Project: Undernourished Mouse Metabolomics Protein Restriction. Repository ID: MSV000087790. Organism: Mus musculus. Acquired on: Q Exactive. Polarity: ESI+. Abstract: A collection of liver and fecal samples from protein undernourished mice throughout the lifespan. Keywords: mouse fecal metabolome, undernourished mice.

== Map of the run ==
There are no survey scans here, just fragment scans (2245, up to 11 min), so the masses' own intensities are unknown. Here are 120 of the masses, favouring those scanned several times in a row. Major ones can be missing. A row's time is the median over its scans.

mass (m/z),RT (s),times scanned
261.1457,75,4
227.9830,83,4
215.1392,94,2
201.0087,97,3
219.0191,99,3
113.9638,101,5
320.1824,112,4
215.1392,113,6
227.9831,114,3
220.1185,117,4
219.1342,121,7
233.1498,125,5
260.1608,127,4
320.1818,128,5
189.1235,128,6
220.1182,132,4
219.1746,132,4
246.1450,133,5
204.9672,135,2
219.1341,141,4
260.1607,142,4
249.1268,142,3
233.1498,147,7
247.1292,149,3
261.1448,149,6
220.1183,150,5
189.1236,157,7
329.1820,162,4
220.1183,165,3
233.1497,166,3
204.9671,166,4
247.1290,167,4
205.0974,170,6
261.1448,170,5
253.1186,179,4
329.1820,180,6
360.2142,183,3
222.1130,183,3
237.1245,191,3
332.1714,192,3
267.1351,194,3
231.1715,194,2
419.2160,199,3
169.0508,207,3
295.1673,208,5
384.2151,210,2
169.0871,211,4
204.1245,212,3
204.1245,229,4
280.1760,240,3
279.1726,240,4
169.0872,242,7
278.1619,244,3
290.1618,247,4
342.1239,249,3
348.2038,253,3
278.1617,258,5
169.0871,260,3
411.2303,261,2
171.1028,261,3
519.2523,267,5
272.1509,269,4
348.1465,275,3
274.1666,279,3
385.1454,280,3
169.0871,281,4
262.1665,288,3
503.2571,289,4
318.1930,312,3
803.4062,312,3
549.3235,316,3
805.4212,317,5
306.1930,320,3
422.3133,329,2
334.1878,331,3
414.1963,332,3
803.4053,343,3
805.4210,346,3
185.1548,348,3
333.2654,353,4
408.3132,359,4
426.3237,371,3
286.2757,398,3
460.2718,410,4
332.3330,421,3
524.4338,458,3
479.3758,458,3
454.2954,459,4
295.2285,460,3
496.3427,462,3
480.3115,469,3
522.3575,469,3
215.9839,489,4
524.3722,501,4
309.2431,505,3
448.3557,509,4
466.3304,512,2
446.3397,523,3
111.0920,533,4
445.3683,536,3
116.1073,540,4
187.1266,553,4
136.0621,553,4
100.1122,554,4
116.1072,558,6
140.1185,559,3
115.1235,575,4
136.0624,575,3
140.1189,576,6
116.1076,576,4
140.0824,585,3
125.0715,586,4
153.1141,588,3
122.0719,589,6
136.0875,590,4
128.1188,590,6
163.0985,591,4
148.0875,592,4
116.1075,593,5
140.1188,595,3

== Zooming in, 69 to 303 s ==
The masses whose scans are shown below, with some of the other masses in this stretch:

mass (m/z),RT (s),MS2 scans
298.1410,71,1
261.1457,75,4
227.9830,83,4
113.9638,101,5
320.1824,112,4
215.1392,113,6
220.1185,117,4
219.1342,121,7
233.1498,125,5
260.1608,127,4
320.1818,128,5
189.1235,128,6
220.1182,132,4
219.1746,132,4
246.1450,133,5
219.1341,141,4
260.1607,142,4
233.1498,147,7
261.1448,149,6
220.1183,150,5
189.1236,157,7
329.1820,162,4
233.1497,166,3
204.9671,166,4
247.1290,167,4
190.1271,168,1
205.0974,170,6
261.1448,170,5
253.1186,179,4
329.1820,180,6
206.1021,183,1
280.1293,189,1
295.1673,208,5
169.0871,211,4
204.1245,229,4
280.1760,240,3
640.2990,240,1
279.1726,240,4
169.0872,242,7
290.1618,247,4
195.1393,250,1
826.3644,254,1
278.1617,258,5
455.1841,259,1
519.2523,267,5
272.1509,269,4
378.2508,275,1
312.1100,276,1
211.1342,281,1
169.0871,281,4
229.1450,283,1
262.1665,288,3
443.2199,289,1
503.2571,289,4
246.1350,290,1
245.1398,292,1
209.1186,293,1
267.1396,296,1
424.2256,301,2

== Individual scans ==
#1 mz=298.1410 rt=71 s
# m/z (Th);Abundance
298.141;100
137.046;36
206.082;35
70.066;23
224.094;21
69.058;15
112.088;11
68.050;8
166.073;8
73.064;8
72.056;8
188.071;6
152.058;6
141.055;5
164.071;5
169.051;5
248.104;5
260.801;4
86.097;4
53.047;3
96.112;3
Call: Tentative composition C11H21N3NaO5+. Another ion of the same compound would help confirm this.
Annotated peaks: 68.050: C4H6N+; 70.066: C4H8N+; 86.097: C5H12N+; 112.088: C5H10N3+; 141.055: C7H9O3+; 152.058: C7H8N2O2+•; 164.071: C9H10NO2+; 166.073: C8H10N2O2+•; 169.051: C8H9O4+; 206.082: C11H12NO3+; 224.094: C11H14NO4+; 298.141: C11H21N3NaO5+ (precursor)

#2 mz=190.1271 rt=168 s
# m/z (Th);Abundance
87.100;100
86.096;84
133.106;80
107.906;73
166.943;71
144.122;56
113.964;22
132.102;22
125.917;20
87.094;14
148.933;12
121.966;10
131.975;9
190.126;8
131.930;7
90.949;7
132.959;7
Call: The ion is C8H17N2O3+. The selected precursor is its M+1 isotope peak.

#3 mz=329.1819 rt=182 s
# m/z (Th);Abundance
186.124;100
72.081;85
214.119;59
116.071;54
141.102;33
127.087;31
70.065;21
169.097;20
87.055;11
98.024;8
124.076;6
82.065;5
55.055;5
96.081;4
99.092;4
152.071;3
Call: Tentatively Asn-Val-Pro, CC(C)C(NC(=O)C(N)CC(N)=O)C(=O)N1CCCC1C(=O)O or a related isomer (C14H24N4O5, [M+H]+). Likely class: Carboxylic acids and derivatives.
Annotated peaks: 55.055: C4H7+; 70.065: C4H8N+; 72.081: C4H10N+; 82.065: C5H8N+; 87.055: C3H7N2O+; 96.081: C6H10N+; 98.024: C4H4NO2+; 116.071: C5H10NO2+; 124.076: C7H10NO+; 127.087: C6H11N2O+; 141.102: C7H13N2O+; 169.097: C8H13N2O2+; 186.124: C8H16N3O2+; 214.119: C9H16N3O3+

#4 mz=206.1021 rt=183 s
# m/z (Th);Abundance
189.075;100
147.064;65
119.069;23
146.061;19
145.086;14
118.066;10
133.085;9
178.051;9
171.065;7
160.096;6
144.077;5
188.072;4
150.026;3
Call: Tentative composition C11H13N2O2+. The selected precursor is its M+1 isotope peak.

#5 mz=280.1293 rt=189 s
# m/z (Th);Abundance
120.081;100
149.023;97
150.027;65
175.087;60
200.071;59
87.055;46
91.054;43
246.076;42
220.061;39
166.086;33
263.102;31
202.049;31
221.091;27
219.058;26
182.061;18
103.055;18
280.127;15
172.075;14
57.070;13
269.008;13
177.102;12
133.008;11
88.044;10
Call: Likely asparaginyl-phenylalanine, NC(=O)CC(N)C(=O)NC(Cc1ccccc1)C(=O)O or a close isomer (C13H17N3O4, [M+H]+). Likely class: Carboxylic acids and derivatives.
Annotated peaks: 57.070: C4H9+; 87.055: C3H7N2O+; 91.054: C7H7+; 103.055: C8H7+; 120.081: C8H10N+; 149.023: C8H5O3+; 166.086: C9H12NO2+; 175.087: C10H11N2O+; 177.102: C10H13N2O+; 182.061: C12H8NO+; 200.071: C12H10NO2+; 220.061: C11H10NO4+ (loss of C2H8N2); 263.102: C13H15N2O4+ (loss of NH3)

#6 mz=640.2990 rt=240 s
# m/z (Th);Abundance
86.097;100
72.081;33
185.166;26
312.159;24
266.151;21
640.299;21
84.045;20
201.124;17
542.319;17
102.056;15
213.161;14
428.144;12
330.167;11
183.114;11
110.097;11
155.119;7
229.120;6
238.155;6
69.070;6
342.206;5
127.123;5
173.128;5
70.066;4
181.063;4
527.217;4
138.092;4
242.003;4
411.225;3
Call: C25H47N5O12P+; most likely C25H46N5O12P as [M+H]+. No structure assigned.
Annotated peaks: 69.070: C5H9+; 70.066: C4H8N+; 72.081: C4H10N+; 84.045: C4H6NO+; 86.097: C5H12N+; 102.056: C4H8NO2+; 110.097: C7H12N+; 127.123: C7H15N2+; 155.119: C8H15N2O+; 173.128: C8H17N2O2+; 183.114: C9H15N2O2+; 185.166: C10H21N2O+; 201.124: C9H17N2O3+; 213.161: C11H21N2O2+; 238.155: C12H20N3O2+; 542.319: C25H44N5O8+ (loss of H3PO4); 640.299: C25H47N5O12P+ (precursor)

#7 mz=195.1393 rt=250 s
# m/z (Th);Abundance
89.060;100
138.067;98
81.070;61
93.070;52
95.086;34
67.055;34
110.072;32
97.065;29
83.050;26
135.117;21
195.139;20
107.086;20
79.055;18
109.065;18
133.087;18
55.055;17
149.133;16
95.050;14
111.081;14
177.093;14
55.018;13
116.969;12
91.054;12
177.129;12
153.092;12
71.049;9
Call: The ion is C12H19O2+. A better scan would help confirm this.
Annotated peaks: 55.018: C3H3O+; 55.055: C4H7+; 67.055: C5H7+; 71.049: C4H7O+; 79.055: C6H7+; 81.070: C6H9+; 83.050: C5H7O+; 91.054: C7H7+; 93.070: C7H9+; 95.050: C6H7O+; 95.086: C7H11+; 97.065: C6H9O+ (loss of C6H10O); 107.086: C8H11+ (loss of C4H8O2); 109.065: C7H9O+ (loss of C5H10O); 111.081: C7H11O+ (loss of C5H8O); 135.117: C10H15+ (loss of C2H4O2); 149.133: C11H17+ (loss of CH2O2); 153.092: C9H13O2+ (loss of C3H6); 177.129: C12H17O+ (loss of H2O); 195.139: C12H19O2+ (precursor)

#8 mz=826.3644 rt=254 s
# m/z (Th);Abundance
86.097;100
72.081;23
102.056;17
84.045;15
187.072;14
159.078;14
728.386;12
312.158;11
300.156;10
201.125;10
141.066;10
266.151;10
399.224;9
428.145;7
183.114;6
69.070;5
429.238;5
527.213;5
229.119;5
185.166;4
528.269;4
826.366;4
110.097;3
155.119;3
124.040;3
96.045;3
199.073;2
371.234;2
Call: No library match. No confident formula. Losses from the precursor: H3PO4 to 728.386. Fragments with one fitting formula: 102.056 C4H8NO2+, 86.097 C5H12N+, 84.045 C4H6NO+, 72.081 C4H10N+, 69.070 C5H9+. Often a marker: 86.097 (leucine or isoleucine immonium), 84.045 (glutamate or glutamine fragment); isomers are possible.

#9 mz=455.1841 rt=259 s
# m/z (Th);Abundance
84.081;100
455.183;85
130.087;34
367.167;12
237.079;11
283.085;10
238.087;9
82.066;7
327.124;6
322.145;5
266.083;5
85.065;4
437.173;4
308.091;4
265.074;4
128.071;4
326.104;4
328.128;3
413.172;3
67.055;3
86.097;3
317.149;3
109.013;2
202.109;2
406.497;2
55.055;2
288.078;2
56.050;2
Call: Tentative composition C24H27N2O7+.
Annotated peaks: 82.066: C5H8N+; 84.081: C5H10N+; 85.065: C5H9O+; 130.087: C6H12NO2+; 237.079: C12H13O5+; 238.087: C15H12NO2+; 266.083: C16H12NO3+; 322.145: C20H20NO3+; 327.124: C19H19O5+; 367.167: C21H23N2O4+ (loss of C3H4O3); 455.183: C24H27N2O7+ (precursor)

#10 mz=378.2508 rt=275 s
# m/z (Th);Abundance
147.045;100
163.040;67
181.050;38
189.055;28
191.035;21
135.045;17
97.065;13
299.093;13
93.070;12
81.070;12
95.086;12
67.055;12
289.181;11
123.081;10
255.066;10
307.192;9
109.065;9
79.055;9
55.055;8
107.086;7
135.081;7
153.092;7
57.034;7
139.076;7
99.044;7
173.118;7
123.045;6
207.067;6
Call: C18H36NO7+; most likely C18H32O7 as [M+NH4]+. No structure assigned.
Annotated peaks: 55.055: C4H7+; 57.034: C3H5O+; 67.055: C5H7+; 79.055: C6H7+; 81.070: C6H9+; 93.070: C7H9+; 95.086: C7H11+; 97.065: C6H9O+; 99.044: C5H7O2+; 107.086: C8H11+; 109.065: C7H9O+; 123.045: C7H7O2+; 123.081: C8H11O+; 135.045: C8H7O2+; 135.081: C9H11O+; 139.076: C8H11O2+; 147.045: C9H7O2+; 153.092: C9H13O2+; 163.040: C9H7O3+; 173.118: C9H17O3+; 181.050: C9H9O4+; 189.055: C11H9O3+; 207.067: C11H11O4+; 289.181: C18H25O3+; 307.192: C18H27O4+

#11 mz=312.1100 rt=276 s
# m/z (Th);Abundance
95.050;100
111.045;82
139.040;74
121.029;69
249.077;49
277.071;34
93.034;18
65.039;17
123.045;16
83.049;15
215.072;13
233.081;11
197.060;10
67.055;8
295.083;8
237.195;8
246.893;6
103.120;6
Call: C14H18NO7+; most likely C14H14O7 as [M+NH4]+. No structure assigned.
Annotated peaks: 65.039: C5H5+; 67.055: C5H7+; 83.049: C5H7O+; 93.034: C6H5O+; 95.050: C6H7O+; 111.045: C6H7O2+; 121.029: C7H5O2+; 123.045: C7H7O2+; 139.040: C7H7O3+; 197.060: C13H9O2+; 215.072: C13H11O3+; 233.081: C13H13O4+ (loss of CH5NO3); 249.077: C13H13O5+ (loss of CH5NO2); 277.071: C14H13O6+ (loss of H2O + NH3); 295.083: C14H15O7+ (loss of NH3)

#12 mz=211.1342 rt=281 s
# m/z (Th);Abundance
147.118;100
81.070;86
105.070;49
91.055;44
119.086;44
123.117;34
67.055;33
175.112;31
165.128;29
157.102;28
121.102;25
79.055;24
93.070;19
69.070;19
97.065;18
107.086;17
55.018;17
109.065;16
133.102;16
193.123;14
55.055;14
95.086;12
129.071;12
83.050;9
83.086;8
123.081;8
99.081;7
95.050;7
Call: The ion is C12H19O3+. Possibly formed in the source.
Annotated peaks: 55.018: C3H3O+; 55.055: C4H7+; 67.055: C5H7+; 69.070: C5H9+; 79.055: C6H7+; 81.070: C6H9+; 83.050: C5H7O+; 83.086: C6H11+; 91.055: C7H7+; 93.070: C7H9+; 95.050: C6H7O+; 95.086: C7H11+; 97.065: C6H9O+; 99.081: C6H11O+; 105.070: C8H9+; 107.086: C8H11+; 109.065: C7H9O+; 119.086: C9H11+ (loss of C3H8O3); 121.102: C9H13+ (loss of C3H6O3); 123.081: C8H11O+ (loss of C4H8O2); 123.117: C9H15+ (loss of C3H4O3); 129.071: C10H9+; 133.102: C10H13+ (loss of C2H6O3); 147.118: C11H15+ (loss of CH2O2 + H2O); 157.102: C12H13+ (loss of 3 H2O); 165.128: C11H17O+ (loss of CH2O2); 175.112: C12H15O+ (loss of 2 H2O); 193.123: C12H17O2+ (loss of H2O)

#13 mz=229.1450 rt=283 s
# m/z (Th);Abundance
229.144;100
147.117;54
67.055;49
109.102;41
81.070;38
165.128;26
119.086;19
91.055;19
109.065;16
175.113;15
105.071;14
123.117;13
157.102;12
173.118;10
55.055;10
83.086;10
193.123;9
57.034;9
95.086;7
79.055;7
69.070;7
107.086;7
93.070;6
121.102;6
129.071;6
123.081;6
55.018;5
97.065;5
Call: Tentative: FA 12:2;O2 (C12H20O4, [M+H]+). Only the carbons, unsaturation and extra oxygens of the chain are known. Class: fatty acid.
Annotated peaks: 55.018: C3H3O+; 55.055: C4H7+; 57.034: C3H5O+; 67.055: C5H7+; 69.070: C5H9+; 79.055: C6H7+; 81.070: C6H9+; 83.086: C6H11+; 91.055: C7H7+; 93.070: C7H9+; 95.086: C7H11+; 97.065: C6H9O+; 105.071: C8H9+; 107.086: C8H11+; 109.065: C7H9O+; 109.102: C8H13+; 119.086: C9H11+; 121.102: C9H13+; 123.081: C8H11O+; 123.117: C9H15+; 129.071: C10H9+; 147.117: C11H15+; 157.102: C12H13+; 165.128: C11H17O+ (loss of CH2O2 + H2O); 175.113: C12H15O+ (loss of 3 H2O); 193.123: C12H17O2+ (loss of 2 H2O); 229.144: C12H21O4+ (precursor)

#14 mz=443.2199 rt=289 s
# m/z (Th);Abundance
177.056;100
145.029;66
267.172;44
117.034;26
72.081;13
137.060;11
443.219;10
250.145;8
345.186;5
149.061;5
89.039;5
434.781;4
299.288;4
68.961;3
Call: The ion is C24H31N2O6+. Likely class: Cinnamic acids and derivatives.
Annotated peaks: 72.081: C4H10N+; 89.039: C7H5+; 117.034: C8H5O+; 137.060: C8H9O2+; 145.029: C9H5O2+; 149.061: C9H9O2+; 177.056: C10H9O3+; 250.145: C14H20NO3+; 267.172: C14H23N2O3+; 443.219: C24H31N2O6+ (precursor)

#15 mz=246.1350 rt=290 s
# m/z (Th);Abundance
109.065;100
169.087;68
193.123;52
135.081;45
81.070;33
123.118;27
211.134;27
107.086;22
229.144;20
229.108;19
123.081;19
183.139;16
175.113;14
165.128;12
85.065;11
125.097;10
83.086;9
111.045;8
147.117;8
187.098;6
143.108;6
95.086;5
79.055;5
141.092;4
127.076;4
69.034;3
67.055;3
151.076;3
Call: C11H20NO5+; most likely C11H16O5 as [M+NH4]+. No structure assigned.
Annotated peaks: 79.055: C6H7+; 81.070: C6H9+; 83.086: C6H11+; 85.065: C5H9O+; 95.086: C7H11+; 107.086: C8H11+; 109.065: C7H9O+; 111.045: C6H7O2+; 123.081: C8H11O+; 123.118: C9H15+; 125.097: C8H13O+; 135.081: C9H11O+; 143.108: C8H15O2+; 169.087: C9H13O3+ (loss of C2H7NO2); 187.098: C9H15O4+ (loss of C2H5NO); 229.108: C11H17O5+ (loss of NH3)

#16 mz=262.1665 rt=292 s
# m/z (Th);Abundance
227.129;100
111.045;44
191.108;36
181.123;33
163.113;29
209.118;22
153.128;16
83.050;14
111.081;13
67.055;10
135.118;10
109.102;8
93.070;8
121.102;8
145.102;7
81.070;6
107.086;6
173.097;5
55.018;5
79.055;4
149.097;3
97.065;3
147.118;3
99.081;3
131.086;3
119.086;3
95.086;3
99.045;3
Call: C12H20O5, [M+NH4]+: 4-Oxododecanedioic acid or an isomer (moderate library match). O=C(O)CCCCCCCC(=O)CCC(=O)O.
Annotated peaks: 79.055: C6H7+; 83.050: C5H7O+; 93.070: C7H9+; 95.086: C7H11+; 97.065: C6H9O+; 99.045: C5H7O2+; 107.086: C8H11+; 109.102: C8H13+; 111.045: C6H7O2+; 111.081: C7H11O+; 119.086: C9H11+; 121.102: C9H13+; 135.118: C10H15+; 145.102: C11H13+; 147.118: C11H15+; 149.097: C10H13O+; 153.128: C10H17O+; 163.113: C11H15O+; 173.097: C12H13O+; 181.123: C11H17O2+; 191.108: C12H15O2+; 209.118: C12H17O3+ (loss of 2 H2O + NH3); 227.129: C12H19O4+ (loss of H2O + NH3)

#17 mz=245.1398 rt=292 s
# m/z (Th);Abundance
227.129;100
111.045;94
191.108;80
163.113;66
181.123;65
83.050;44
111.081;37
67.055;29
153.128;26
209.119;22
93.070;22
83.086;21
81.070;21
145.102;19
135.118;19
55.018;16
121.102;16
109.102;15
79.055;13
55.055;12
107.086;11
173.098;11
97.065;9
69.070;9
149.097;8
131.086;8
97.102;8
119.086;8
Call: Comes out with scan 16, and the two masses fit one molecule, C12H20O5, as [M+NH4]+ there and [M+H]+ here. The ion is then C12H21O5+.
Chance of each structure for C12H20O5 [M+H]+: 4-Oxododecanedioic acid, O=C(O)CCCCCCCC(=O)CCC(=O)O, p=18%; something else, p=82%
Annotated peaks: 55.018: C3H3O+; 55.055: C4H7+; 67.055: C5H7+; 69.070: C5H9+; 79.055: C6H7+; 81.070: C6H9+; 83.050: C5H7O+; 83.086: C6H11+; 93.070: C7H9+; 97.065: C6H9O+; 97.102: C7H13+; 107.086: C8H11+; 109.102: C8H13+; 111.045: C6H7O2+; 111.081: C7H11O+; 119.086: C9H11+; 121.102: C9H13+; 131.086: C10H11+; 135.118: C10H15+; 145.102: C11H13+; 149.097: C10H13O+; 153.128: C10H17O+ (loss of C2H4O4); 163.113: C11H15O+; 173.098: C12H13O+; 181.123: C11H17O2+ (loss of CH2O2 + H2O); 191.108: C12H15O2+ (loss of 3 H2O); 209.119: C12H17O3+ (loss of 2 H2O); 227.129: C12H19O4+ (loss of H2O)

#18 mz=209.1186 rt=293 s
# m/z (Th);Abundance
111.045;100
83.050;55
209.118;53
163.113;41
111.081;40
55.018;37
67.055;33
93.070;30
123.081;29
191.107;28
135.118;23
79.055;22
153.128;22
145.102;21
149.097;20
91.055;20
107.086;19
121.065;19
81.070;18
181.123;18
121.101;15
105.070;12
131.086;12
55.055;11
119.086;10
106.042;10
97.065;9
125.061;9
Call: The ion is C12H17O3+.
Annotated peaks: 55.018: C3H3O+; 55.055: C4H7+; 67.055: C5H7+; 79.055: C6H7+; 81.070: C6H9+; 83.050: C5H7O+; 91.055: C7H7+; 93.070: C7H9+; 97.065: C6H9O+; 105.070: C8H9+; 107.086: C8H11+; 111.045: C6H7O2+ (loss of C6H10O); 111.081: C7H11O+ (loss of C5H6O2); 119.086: C9H11+ (loss of C3H6O3); 121.065: C8H9O+ (loss of C4H8O2); 121.101: C9H13+ (loss of C3H4O3); 123.081: C8H11O+ (loss of C4H6O2); 125.061: C7H9O2+ (loss of C5H8O); 131.086: C10H11+ (loss of C2H6O3); 135.118: C10H15+ (loss of C2H2O3); 145.102: C11H13+ (loss of CH2O2 + H2O); 149.097: C10H13O+ (loss of C2H4O2); 153.128: C10H17O+ (loss of C2O2); 163.113: C11H15O+ (loss of CH2O2); 181.123: C11H17O2+ (loss of CO); 191.107: C12H15O2+ (loss of H2O); 209.118: C12H17O3+ (precursor)

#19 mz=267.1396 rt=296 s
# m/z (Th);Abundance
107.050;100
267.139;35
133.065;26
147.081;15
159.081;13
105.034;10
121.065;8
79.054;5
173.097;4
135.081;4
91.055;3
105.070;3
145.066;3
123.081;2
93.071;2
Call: Tentative composition C18H19O2+.
Annotated peaks: 79.054: C6H7+; 105.034: C7H5O+; 107.050: C7H7O+; 121.065: C8H9O+; 133.065: C9H9O+; 147.081: C10H11O+; 159.081: C11H11O+; 173.097: C12H13O+ (loss of C6H6O); 267.139: C18H19O2+ (precursor)

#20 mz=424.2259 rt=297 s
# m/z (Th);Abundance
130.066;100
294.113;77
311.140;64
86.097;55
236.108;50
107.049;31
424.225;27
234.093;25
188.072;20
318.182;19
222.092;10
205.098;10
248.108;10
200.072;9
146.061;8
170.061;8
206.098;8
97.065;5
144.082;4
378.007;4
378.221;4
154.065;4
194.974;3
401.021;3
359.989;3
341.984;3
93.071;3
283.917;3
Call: C24H30N3O4+; most likely C24H29N3O4 as [M+H]+. No structure assigned. Likely class: Carboxylic acids and derivatives.
Annotated peaks: 86.097: C5H12N+; 97.065: C6H9O+; 107.049: C7H7O+; 130.066: C9H8N+; 144.082: C10H10N+; 146.061: C9H8NO+; 170.061: C11H8NO+; 188.072: C11H10NO2+; 200.072: C12H10NO2+; 205.098: C11H13N2O2+; 206.098: C15H12N+; 222.092: C15H12NO+; 234.093: C16H12NO+; 236.108: C16H14NO+; 248.108: C17H14NO+; 294.113: C18H16NO3+; 311.140: C18H19N2O3+; 318.182: C17H24N3O3+; 424.225: C24H30N3O4+ (precursor)

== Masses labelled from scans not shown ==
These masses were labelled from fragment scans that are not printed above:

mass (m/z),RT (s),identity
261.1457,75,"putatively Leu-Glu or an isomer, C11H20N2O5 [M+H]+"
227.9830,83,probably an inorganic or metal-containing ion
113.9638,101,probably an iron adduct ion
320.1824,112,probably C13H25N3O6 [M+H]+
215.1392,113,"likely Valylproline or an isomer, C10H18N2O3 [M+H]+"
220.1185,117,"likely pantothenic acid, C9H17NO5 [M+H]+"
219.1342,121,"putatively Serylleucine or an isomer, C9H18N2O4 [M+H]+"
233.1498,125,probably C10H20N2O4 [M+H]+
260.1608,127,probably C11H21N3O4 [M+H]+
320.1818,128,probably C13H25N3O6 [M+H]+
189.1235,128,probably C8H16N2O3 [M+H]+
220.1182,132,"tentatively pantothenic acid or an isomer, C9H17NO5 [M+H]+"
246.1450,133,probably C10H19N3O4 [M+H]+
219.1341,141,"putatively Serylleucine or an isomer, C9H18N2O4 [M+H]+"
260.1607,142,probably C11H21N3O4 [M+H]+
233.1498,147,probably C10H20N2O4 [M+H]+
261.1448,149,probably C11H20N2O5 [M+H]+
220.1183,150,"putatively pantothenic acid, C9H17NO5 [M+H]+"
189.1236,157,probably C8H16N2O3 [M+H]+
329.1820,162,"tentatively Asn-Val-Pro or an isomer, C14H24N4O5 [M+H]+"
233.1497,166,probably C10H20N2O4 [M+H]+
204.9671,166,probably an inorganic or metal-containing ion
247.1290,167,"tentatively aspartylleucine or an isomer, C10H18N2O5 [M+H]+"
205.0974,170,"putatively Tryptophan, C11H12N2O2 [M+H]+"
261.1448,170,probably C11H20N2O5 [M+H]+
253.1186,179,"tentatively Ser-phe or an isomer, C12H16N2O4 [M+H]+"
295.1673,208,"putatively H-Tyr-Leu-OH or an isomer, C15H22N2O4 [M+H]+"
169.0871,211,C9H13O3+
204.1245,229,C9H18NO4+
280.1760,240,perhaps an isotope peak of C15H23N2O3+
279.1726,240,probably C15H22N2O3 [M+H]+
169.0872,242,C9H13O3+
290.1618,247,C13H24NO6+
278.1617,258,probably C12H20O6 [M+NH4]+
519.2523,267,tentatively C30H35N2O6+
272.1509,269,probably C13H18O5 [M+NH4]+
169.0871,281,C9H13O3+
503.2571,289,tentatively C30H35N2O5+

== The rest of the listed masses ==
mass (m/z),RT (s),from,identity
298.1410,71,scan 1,tentatively C11H21N3NaO5+
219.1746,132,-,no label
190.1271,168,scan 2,perhaps an isotope peak of C8H17N2O3+
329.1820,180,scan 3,"tentatively Asn-Val-Pro or an isomer, C14H24N4O5 [M+H]+"
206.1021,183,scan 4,perhaps an isotope peak of C11H13N2O2+
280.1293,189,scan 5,"likely asparaginyl-phenylalanine or an isomer, C13H17N3O4 [M+H]+"
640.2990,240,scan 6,probably C25H46N5O12P [M+H]+
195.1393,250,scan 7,probably C12H19O2+
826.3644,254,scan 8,no label
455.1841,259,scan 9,tentatively C24H27N2O7+
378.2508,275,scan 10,probably C18H32O7 [M+NH4]+
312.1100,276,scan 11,probably C14H14O7 [M+NH4]+
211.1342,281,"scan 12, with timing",probably [M+H-H2O]+ of the molecule that gives 229.1450 (tentatively FA 12:2;O2 or an isomer)
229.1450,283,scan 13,"tentatively FA 12:2;O2 or an isomer, C12H20O4 [M+H]+"
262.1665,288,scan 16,"tentatively 4-Oxododecanedioic acid or an isomer, C12H20O5 [M+NH4]+"
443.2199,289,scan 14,C24H31N2O6+
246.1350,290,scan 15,probably C11H16O5 [M+NH4]+
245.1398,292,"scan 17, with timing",probably [M+H]+ of the molecule that gives 262.1665 (tentatively 4-Oxododecanedioic acid or an isomer)
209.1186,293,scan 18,C12H17O3+
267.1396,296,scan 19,tentatively C18H19O2+
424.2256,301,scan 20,probably C24H29N3O4 [M+H]+

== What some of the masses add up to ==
- At 283 s, 2 masses probably come from one molecule, tentatively FA 12:2;O2 or an isomer (C12H20O4): 229.1450 [M+H]+ and 211.1342 [M+H-H2O]+.
- At 288 s, 2 masses probably come from one molecule, tentatively 4-Oxododecanedioic acid or an isomer (C12H20O5): 262.1665 [M+NH4]+ and 245.1398 [M+H]+.